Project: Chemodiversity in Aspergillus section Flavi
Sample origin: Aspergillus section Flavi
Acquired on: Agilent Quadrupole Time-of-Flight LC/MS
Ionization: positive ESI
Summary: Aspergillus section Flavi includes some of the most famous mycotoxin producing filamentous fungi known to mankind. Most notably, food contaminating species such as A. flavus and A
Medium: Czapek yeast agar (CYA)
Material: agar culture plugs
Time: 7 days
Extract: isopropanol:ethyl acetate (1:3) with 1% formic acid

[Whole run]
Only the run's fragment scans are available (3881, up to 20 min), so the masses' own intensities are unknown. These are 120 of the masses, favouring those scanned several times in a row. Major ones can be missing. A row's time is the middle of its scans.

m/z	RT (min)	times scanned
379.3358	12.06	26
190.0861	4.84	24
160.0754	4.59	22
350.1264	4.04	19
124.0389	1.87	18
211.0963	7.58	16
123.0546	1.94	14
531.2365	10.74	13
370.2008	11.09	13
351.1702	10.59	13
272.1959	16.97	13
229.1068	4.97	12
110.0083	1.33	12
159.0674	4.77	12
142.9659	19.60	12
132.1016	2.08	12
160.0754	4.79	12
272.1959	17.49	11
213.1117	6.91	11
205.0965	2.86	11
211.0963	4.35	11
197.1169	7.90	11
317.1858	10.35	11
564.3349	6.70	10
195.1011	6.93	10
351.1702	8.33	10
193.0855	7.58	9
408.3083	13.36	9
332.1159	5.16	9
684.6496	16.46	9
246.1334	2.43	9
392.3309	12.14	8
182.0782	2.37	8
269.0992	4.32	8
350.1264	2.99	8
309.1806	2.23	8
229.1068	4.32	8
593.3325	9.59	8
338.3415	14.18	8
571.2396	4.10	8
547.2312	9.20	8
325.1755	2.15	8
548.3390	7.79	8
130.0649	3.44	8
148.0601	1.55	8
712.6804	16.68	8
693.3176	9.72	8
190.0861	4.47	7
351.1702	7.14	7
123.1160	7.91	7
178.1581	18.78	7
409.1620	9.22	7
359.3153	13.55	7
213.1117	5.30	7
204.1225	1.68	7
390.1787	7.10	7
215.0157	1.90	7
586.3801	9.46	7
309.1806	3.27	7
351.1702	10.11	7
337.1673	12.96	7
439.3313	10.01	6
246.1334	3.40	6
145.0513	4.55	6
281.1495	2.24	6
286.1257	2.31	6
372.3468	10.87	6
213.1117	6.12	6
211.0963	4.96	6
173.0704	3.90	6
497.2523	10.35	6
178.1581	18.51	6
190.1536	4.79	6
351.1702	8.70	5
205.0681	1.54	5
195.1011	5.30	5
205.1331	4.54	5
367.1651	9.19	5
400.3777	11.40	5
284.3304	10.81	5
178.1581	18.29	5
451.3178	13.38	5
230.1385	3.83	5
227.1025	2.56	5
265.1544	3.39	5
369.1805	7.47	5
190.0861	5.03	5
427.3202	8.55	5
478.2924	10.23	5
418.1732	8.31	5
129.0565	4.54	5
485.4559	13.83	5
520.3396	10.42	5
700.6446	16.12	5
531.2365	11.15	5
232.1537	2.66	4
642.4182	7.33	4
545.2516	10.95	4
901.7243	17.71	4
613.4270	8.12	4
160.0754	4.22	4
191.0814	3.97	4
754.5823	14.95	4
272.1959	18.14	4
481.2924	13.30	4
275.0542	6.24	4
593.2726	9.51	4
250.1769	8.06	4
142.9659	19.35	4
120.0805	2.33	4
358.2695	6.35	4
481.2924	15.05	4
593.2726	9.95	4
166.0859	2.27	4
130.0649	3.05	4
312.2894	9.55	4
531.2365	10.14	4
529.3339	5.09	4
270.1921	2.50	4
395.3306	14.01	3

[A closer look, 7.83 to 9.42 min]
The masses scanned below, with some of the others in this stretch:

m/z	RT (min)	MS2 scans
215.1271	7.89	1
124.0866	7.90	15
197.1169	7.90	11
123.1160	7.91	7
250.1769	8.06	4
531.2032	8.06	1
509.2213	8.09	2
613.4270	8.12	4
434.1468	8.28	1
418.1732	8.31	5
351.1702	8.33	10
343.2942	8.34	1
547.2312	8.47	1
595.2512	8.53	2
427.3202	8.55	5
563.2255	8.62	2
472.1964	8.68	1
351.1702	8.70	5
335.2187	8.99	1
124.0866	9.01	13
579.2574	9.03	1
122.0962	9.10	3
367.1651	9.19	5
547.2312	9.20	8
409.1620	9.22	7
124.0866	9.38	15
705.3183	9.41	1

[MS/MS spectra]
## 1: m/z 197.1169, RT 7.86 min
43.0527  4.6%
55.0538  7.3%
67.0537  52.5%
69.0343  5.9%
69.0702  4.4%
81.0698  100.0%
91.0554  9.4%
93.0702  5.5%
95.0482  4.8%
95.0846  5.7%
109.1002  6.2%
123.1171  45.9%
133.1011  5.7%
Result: C11H17O3+; most likely C11H16O3 as [M+H]+. No structure assigned. Estimated probability 0.95.
Structure candidates for C11H16O3 [M+H]+, most likely first:
0.14 Germicidin, CCc1c(O)cc(C(C)CC)oc1=O
0.08 CCCc1cc(O)c(CCC)c(=O)o1 (in silico)
0.78 not listed
Annotated peaks:
55.0538 C4H7+ (loss of C7H10O3)
67.0537 C5H7+ (loss of C6H10O3)
69.0343 C4H5O+ (loss of C7H12O2)
69.0702 C5H9+ (loss of C6H8O3)
81.0698 C6H9+ (loss of C5H8O3)
93.0702 C7H9+ (loss of C4H8O3)
95.0482 C6H7O+ (loss of C5H10O2)
95.0846 C7H11+ (loss of C4H6O3)
109.1002 C8H13+ (loss of C3H4O3)
123.1171 C9H15+ (loss of C2H2O3)
133.1011 C10H13+ (loss of CH2O2 + H2O)

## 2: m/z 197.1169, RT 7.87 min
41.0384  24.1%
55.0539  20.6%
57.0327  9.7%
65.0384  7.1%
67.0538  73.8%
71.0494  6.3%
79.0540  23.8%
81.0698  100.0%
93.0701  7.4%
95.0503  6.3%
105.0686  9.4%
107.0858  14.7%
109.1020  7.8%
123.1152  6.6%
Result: C11H17O3+; most likely C11H16O3 as [M+H]+. No structure assigned. Estimated probability 0.91.
Structure candidates for C11H16O3 [M+H]+, most likely first:
0.24 CC12CCC(C(OC=O)C1=O)C2(C)C
0.14 CC12CCC(C(C(=O)O)C1=O)C2(C)C
0.06 CC12CCC(C(=O)O)(CC1=O)C2(C)C
0.05 (7,7-dimethyl-2-oxo-1-bicyclo[2.2.1]heptanyl)methyl formate, CC1(C)C2CCC1(COC=O)C(=O)C2
0.03 4,4-dimethyl-4a,5,6,7,8,8a-hexahydroisochromene-1,3-dione, CC1(C)C(=O)OC(=O)C2CCCCC21
0.48 not listed
Annotated peaks:
41.0384 C3H5+ (loss of C8H12O3)
55.0539 C4H7+ (loss of C7H10O3)
57.0327 C3H5O+ (loss of C8H12O2)
65.0384 C5H5+ (loss of C6H12O3)
67.0538 C5H7+ (loss of C6H10O3)
71.0494 C4H7O+ (loss of C7H10O2)
79.0540 C6H7+ (loss of C5H10O3)
81.0698 C6H9+ (loss of C5H8O3)
93.0701 C7H9+ (loss of C4H8O3)
105.0686 C8H9+ (loss of C3H8O3)
107.0858 C8H11+ (loss of C3H6O3)
109.1020 C8H13+ (loss of C3H4O3)

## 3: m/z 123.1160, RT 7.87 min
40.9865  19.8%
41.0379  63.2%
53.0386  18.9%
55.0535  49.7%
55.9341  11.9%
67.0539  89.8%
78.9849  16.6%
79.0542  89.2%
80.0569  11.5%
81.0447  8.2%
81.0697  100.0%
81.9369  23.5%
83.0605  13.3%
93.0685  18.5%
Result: The ion is C9H15+. Estimated probability 1.00.
Annotated peaks:
41.0379 C3H5+ (loss of C6H10)
53.0386 C4H5+ (loss of C5H10)
55.0535 C4H7+ (loss of C5H8)
67.0539 C5H7+ (loss of C4H8)
79.0542 C6H7+ (loss of C3H8)
81.0697 C6H9+ (loss of C3H6)

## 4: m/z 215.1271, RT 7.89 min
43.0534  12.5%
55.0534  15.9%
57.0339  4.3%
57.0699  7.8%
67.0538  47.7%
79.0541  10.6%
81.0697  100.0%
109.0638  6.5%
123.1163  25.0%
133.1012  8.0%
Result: C11H19O4+; most likely C11H18O4 as [M+H]+. No structure assigned. Estimated probability 0.96.
Annotated peaks:
43.0534 C3H7+ (loss of C8H12O4)
55.0534 C4H7+ (loss of C7H12O4)
57.0339 C3H5O+ (loss of C8H14O3)
57.0699 C4H9+ (loss of C7H10O4)
67.0538 C5H7+ (loss of C6H12O4)
79.0541 C6H7+ (loss of C5H12O4)
81.0697 C6H9+ (loss of C5H10O4)
109.0638 C7H9O+ (loss of C4H10O3)
123.1163 C9H15+ (loss of C2H4O4)
133.1012 C10H13+

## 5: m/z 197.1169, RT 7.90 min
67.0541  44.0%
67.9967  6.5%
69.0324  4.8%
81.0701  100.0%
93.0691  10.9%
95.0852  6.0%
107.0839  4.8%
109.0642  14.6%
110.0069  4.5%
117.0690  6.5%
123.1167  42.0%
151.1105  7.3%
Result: Elutes with scan 4, and the two masses fit one molecule, C11H18O4, as [M+H]+ there and [M+H-H2O]+ here. The ion is then C11H17O3+.
Annotated peaks:
67.0541 C5H7+ (loss of C6H10O3)
69.0324 C4H5O+ (loss of C7H12O2)
81.0701 C6H9+ (loss of C5H8O3)
93.0691 C7H9+ (loss of C4H8O3)
95.0852 C7H11+ (loss of C4H6O3)
109.0642 C7H9O+ (loss of C4H8O2)
117.0690 C9H9+
123.1167 C9H15+ (loss of C2H2O3)
151.1105 C10H15O+ (loss of CH2O2)

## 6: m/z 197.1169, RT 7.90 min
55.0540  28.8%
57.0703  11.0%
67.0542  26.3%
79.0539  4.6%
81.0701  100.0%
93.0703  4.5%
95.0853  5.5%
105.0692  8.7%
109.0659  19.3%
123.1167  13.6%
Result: Elutes with scan 4, and the two masses fit one molecule, C11H18O4, as [M+H]+ there and [M+H-H2O]+ here. That would make the ion C11H17O3+.
Structure candidates for C11H16O3 [M+H]+, most likely first:
0.22 CC12CCC(C(OC=O)C1=O)C2(C)C
0.17 CC12CCC(C(=O)O)(CC1=O)C2(C)C
0.04 CC(C)=CC1C(C(=O)OC=O)C1(C)C
0.04 CC(C)C12CCCCC1C(=O)OC2=O
0.53 not listed
Annotated peaks:
55.0540 C4H7+ (loss of C7H10O3)
57.0703 C4H9+ (loss of C7H8O3)
67.0542 C5H7+ (loss of C6H10O3)
79.0539 C6H7+ (loss of C5H10O3)
81.0701 C6H9+ (loss of C5H8O3)
93.0703 C7H9+ (loss of C4H8O3)
95.0853 C7H11+ (loss of C4H6O3)
105.0692 C8H9+ (loss of C3H8O3)
123.1167 C9H15+ (loss of C2H2O3)

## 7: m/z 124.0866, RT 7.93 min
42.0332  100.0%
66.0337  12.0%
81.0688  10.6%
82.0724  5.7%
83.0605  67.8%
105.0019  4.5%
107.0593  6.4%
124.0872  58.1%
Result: The ion is C6H10N3+. Estimated probability 1.00.
Annotated peaks:
42.0332 C2H4N+ (loss of C4H6N2)
66.0337 C4H4N+ (loss of C2H6N2)
83.0605 C4H7N2+ (loss of C2H3N)
107.0593 C6H7N2+ (loss of NH3)
124.0872 C6H10N3+ precursor

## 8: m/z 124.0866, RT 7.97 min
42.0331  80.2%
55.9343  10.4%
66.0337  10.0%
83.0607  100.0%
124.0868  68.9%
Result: The ion is C6H10N3+. Estimated probability 0.98.
Annotated peaks:
42.0331 C2H4N+ (loss of C4H6N2)
66.0337 C4H4N+ (loss of C2H6N2)
83.0607 C4H7N2+ (loss of C2H3N)
124.0868 C6H10N3+ precursor

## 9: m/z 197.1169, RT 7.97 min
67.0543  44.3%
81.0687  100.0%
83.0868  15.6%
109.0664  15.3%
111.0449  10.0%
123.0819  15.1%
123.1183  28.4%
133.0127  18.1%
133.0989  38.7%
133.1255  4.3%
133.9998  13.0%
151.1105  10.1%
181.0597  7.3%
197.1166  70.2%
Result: Appears at about the same time as scan 4, and the two masses fit one molecule, C11H18O4, as [M+H]+ there and [M+H-H2O]+ here. So this ion is probably C11H17O3+.
Annotated peaks:
67.0543 C5H7+ (loss of C6H10O3)
81.0687 C6H9+ (loss of C5H8O3)
111.0449 C6H7O2+ (loss of C5H10O)
151.1105 C10H15O+ (loss of CH2O2)
197.1166 C11H17O3+ precursor

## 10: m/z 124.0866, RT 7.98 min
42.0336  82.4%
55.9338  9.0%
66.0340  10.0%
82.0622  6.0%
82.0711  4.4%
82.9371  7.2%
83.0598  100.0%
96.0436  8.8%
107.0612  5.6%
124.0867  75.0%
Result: The ion is C6H10N3+. Estimated probability 1.00.
Annotated peaks:
42.0336 C2H4N+ (loss of C4H6N2)
66.0340 C4H4N+ (loss of C2H6N2)
83.0598 C4H7N2+ (loss of C2H3N)
107.0612 C6H7N2+ (loss of NH3)
124.0867 C6H10N3+ precursor

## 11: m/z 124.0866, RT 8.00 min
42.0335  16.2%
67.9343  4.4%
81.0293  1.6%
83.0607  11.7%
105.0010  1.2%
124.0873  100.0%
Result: The ion is C6H10N3+. Estimated probability 1.00.
Annotated peaks:
42.0335 C2H4N+ (loss of C4H6N2)
83.0607 C4H7N2+ (loss of C2H3N)
124.0873 C6H10N3+ precursor

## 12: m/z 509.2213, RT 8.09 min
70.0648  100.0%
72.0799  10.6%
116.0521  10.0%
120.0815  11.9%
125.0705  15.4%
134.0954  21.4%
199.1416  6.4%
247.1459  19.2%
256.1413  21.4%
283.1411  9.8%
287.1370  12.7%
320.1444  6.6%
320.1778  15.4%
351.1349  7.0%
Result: Fragments with one fitting formula: 120.0815 C8H10N+, 72.0799 C4H10N+, 70.0648 C4H8N+. Often a marker: 70.0648 (proline immonium); isomers are possible. Formula: undetermined. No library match.

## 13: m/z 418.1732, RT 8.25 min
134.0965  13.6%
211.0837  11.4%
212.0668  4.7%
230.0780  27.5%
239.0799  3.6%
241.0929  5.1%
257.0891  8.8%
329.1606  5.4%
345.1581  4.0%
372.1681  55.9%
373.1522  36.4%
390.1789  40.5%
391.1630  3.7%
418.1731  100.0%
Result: C22H25N3NaO4+; most likely C22H25N3O4 as [M+Na]+. No structure assigned. Estimated probability 0.95. Class: Carboxylic acids and derivatives.
Annotated peaks:
134.0965 C9H12N+
211.0837 C11H12N2NaO+
230.0780 C11H13NNaO3+ (loss of C11H12N2O)
241.0929 C12H14N2NaO2+ (loss of C10H11NO2)
257.0891 C12H14N2NaO3+ (loss of C10H11NO)
329.1606 C20H22N2NaO+ (loss of C2H3NO3)
372.1681 C21H23N3NaO2+ (loss of CH2O2)
373.1522 C21H22N2NaO3+ (loss of CH3NO)
390.1789 C21H25N3NaO3+ (loss of CO)
391.1630 C21H24N2NaO4+ (loss of HCN)
418.1731 C22H25N3NaO4+ precursor

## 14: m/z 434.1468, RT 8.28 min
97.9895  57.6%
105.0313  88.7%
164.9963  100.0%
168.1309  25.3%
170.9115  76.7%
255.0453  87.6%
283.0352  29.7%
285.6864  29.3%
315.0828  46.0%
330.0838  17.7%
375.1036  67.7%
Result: Appears at about the same time as scan 13, and the two masses fit one molecule, C22H25N3O4, as [M+Na]+ there and [M+K]+ here. Without that clue: Candidate ion formulas, none certain: C20H25N3O6P+, score 0.48. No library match.

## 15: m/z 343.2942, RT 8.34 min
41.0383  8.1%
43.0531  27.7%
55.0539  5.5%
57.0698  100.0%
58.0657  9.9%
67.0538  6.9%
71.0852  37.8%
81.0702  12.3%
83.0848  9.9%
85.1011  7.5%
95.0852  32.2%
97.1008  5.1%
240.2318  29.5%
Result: [M+H]+ of Lauramidopropyl betaine (C19H38N2O3); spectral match. CCCCCCCCCCCC(=O)NCCC[N+](C)(C)CC(=O)[O-] Chain isomers are possible.
Annotated peaks:
41.0383 C3H5+
43.0531 C3H7+
55.0539 C4H7+
57.0698 C4H9+
58.0657 C3H8N+
67.0538 C5H7+
71.0852 C5H11+
81.0702 C6H9+
83.0848 C6H11+
85.1011 C6H13+
95.0852 C7H11+
97.1008 C7H13+
240.2318 C15H30NO+ (loss of C4H9NO2)

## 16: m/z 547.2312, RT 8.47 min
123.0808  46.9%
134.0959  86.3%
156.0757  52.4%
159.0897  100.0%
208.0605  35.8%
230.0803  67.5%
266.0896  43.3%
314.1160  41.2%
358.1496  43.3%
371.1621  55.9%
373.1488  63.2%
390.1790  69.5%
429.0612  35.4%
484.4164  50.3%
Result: Fragments with one fitting formula: 134.0959 C9H12N+, 123.0808 C8H11O+. Formula: undetermined. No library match.

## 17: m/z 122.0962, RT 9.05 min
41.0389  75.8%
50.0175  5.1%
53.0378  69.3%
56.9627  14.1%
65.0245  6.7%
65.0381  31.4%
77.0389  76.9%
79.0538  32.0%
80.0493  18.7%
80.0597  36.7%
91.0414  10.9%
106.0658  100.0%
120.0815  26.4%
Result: The ion is C8H12N+. Estimated probability 1.00.
Annotated peaks:
41.0389 C3H5+ (loss of C5H7N)
53.0378 C4H5+ (loss of C4H7N)
65.0381 C5H5+ (loss of C3H7N)
77.0389 C6H5+ (loss of C2H7N)
79.0538 C6H7+ (loss of C2H5N)
80.0493 C5H6N+ (loss of C3H6)
106.0658 C7H8N+ (loss of CH4)

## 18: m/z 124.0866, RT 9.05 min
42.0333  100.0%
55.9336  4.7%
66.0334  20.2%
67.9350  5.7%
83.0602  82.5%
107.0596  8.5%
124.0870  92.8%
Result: The ion is C6H10N3+. Estimated probability 1.00.
Annotated peaks:
42.0333 C2H4N+ (loss of C4H6N2)
66.0334 C4H4N+ (loss of C2H6N2)
83.0602 C4H7N2+ (loss of C2H3N)
107.0596 C6H7N2+ (loss of NH3)
124.0870 C6H10N3+ precursor

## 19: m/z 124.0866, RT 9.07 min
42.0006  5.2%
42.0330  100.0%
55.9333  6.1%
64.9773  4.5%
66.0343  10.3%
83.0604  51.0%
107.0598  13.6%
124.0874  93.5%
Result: The ion is C6H10N3+. Estimated probability 1.00.
Annotated peaks:
42.0330 C2H4N+ (loss of C4H6N2)
66.0343 C4H4N+ (loss of C2H6N2)
83.0604 C4H7N2+ (loss of C2H3N)
107.0598 C6H7N2+ (loss of NH3)
124.0874 C6H10N3+ precursor

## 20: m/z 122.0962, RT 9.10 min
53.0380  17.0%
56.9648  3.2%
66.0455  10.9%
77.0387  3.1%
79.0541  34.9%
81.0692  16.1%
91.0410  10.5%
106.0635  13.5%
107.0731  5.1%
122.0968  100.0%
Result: The ion is C8H12N+. Estimated probability 1.00.
Annotated peaks:
53.0380 C4H5+ (loss of C4H7N)
77.0387 C6H5+ (loss of C2H7N)
79.0541 C6H7+ (loss of C2H5N)
81.0692 C6H9+ (loss of C2H3N)
107.0731 C7H9N+•
122.0968 C8H12N+ precursor

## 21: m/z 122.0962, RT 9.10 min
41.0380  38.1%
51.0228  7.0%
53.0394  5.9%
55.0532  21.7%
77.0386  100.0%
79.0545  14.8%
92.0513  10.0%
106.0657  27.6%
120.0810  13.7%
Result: C8H12N+; most likely C8H11N as [M+H]+. No structure assigned. Estimated probability 0.96. Class: Pyridines and derivatives.
Structure candidates for C8H11N [M+H]+, most likely first:
0.28 2,4,6-Trimethylpyridine, Cc1cc(C)nc(C)c1
0.06 2,3,6-trimethylpyridine, Cc1ccc(C)c(C)n1
0.04 2,3,5-Trimethylpyridine, Cc1cnc(C)c(C)c1
0.62 not listed
Annotated peaks:
41.0380 C3H5+ (loss of C5H7N)
51.0228 C4H3+ (loss of C4H9N)
53.0394 C4H5+ (loss of C4H7N)
55.0532 C4H7+ (loss of C4H5N)
77.0386 C6H5+ (loss of C2H7N)
79.0545 C6H7+ (loss of C2H5N)
106.0657 C7H8N+ (loss of CH4)

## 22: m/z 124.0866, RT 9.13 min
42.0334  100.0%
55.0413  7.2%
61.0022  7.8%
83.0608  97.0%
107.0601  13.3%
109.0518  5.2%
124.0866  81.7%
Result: The ion is C6H10N3+. Estimated probability 1.00.
Annotated peaks:
42.0334 C2H4N+ (loss of C4H6N2)
83.0608 C4H7N2+ (loss of C2H3N)
107.0601 C6H7N2+ (loss of NH3)
124.0866 C6H10N3+ precursor

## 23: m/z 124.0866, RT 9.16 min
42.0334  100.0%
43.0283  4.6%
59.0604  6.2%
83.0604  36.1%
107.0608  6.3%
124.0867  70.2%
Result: The ion is C6H10N3+. Estimated probability 1.00.
Annotated peaks:
42.0334 C2H4N+ (loss of C4H6N2)
59.0604 C2H7N2+ (loss of C4H3N)
83.0604 C4H7N2+ (loss of C2H3N)
107.0608 C6H7N2+ (loss of NH3)
124.0867 C6H10N3+ precursor

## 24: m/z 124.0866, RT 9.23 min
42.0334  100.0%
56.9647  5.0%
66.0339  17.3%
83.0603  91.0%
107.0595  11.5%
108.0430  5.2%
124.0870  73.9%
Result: The ion is C6H10N3+. Estimated probability 1.00.
Annotated peaks:
42.0334 C2H4N+ (loss of C4H6N2)
66.0339 C4H4N+ (loss of C2H6N2)
83.0603 C4H7N2+ (loss of C2H3N)
107.0595 C6H7N2+ (loss of NH3)
124.0870 C6H10N3+ precursor

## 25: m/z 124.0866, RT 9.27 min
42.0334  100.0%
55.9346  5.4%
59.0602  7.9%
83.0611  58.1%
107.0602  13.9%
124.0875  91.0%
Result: The ion is C6H10N3+. Estimated probability 1.00.
Annotated peaks:
42.0334 C2H4N+ (loss of C4H6N2)
59.0602 C2H7N2+ (loss of C4H3N)
83.0611 C4H7N2+ (loss of C2H3N)
107.0602 C6H7N2+ (loss of NH3)
124.0875 C6H10N3+ precursor

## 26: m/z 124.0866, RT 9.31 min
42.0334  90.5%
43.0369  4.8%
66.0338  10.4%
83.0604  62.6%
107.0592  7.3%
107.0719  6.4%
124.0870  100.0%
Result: The ion is C6H10N3+. Estimated probability 1.00.
Annotated peaks:
42.0334 C2H4N+ (loss of C4H6N2)
66.0338 C4H4N+ (loss of C2H6N2)
83.0604 C4H7N2+ (loss of C2H3N)
107.0592 C6H7N2+ (loss of NH3)
124.0870 C6H10N3+ precursor

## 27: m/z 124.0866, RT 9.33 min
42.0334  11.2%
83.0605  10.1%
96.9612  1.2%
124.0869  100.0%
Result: The ion is C6H10N3+. Estimated probability 0.98.
Annotated peaks:
42.0334 C2H4N+ (loss of C4H6N2)
83.0605 C4H7N2+ (loss of C2H3N)
124.0869 C6H10N3+ precursor

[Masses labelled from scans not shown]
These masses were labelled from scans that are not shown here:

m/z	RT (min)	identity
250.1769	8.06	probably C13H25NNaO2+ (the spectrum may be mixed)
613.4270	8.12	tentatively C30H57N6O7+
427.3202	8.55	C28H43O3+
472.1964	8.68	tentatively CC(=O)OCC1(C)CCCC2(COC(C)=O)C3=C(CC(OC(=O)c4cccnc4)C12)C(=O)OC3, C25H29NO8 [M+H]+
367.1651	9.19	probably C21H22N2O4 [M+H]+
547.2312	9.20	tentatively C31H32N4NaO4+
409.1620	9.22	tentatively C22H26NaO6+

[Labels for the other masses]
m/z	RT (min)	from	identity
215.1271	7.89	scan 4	probably C11H18O4 [M+H]+
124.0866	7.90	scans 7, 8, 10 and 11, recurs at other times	C6H10N3+ (perhaps background, or a peak's tail)
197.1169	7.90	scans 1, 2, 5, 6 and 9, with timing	probably [M+H-H2O]+ of the molecule that gives 215.1271 (C11H18O4)
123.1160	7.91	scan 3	C9H15+
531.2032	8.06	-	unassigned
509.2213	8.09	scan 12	unassigned
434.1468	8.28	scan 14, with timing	probably [M+K]+ of the molecule that gives 418.1732 (C22H25N3O4)
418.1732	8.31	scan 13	probably C22H25N3O4 [M+Na]+
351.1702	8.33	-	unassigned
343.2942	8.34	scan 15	putatively Lauramidopropyl betaine or an isomer, C19H38N2O3 [M+H]+, usually a lab contaminant
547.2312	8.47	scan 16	unassigned
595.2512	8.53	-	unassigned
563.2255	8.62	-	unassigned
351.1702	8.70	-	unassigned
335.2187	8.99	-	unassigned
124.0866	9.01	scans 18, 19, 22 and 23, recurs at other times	C6H10N3+ (perhaps background, or a peak's tail)
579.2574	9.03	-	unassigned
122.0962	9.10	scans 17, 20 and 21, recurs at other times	probably C8H11N [M+H]+ (perhaps background, or a peak's tail)
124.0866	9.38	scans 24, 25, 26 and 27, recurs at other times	C6H10N3+ (perhaps background, or a peak's tail)
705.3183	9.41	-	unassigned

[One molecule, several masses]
- At 7.89 min, 2 masses probably come from one molecule, C11H18O4: 215.1271 [M+H]+ and 197.1169 [M+H-H2O]+.
- At 8.31 min, 2 masses probably come from one molecule, C22H25N3O4: 418.1732 [M+Na]+ and 434.1468 [M+K]+.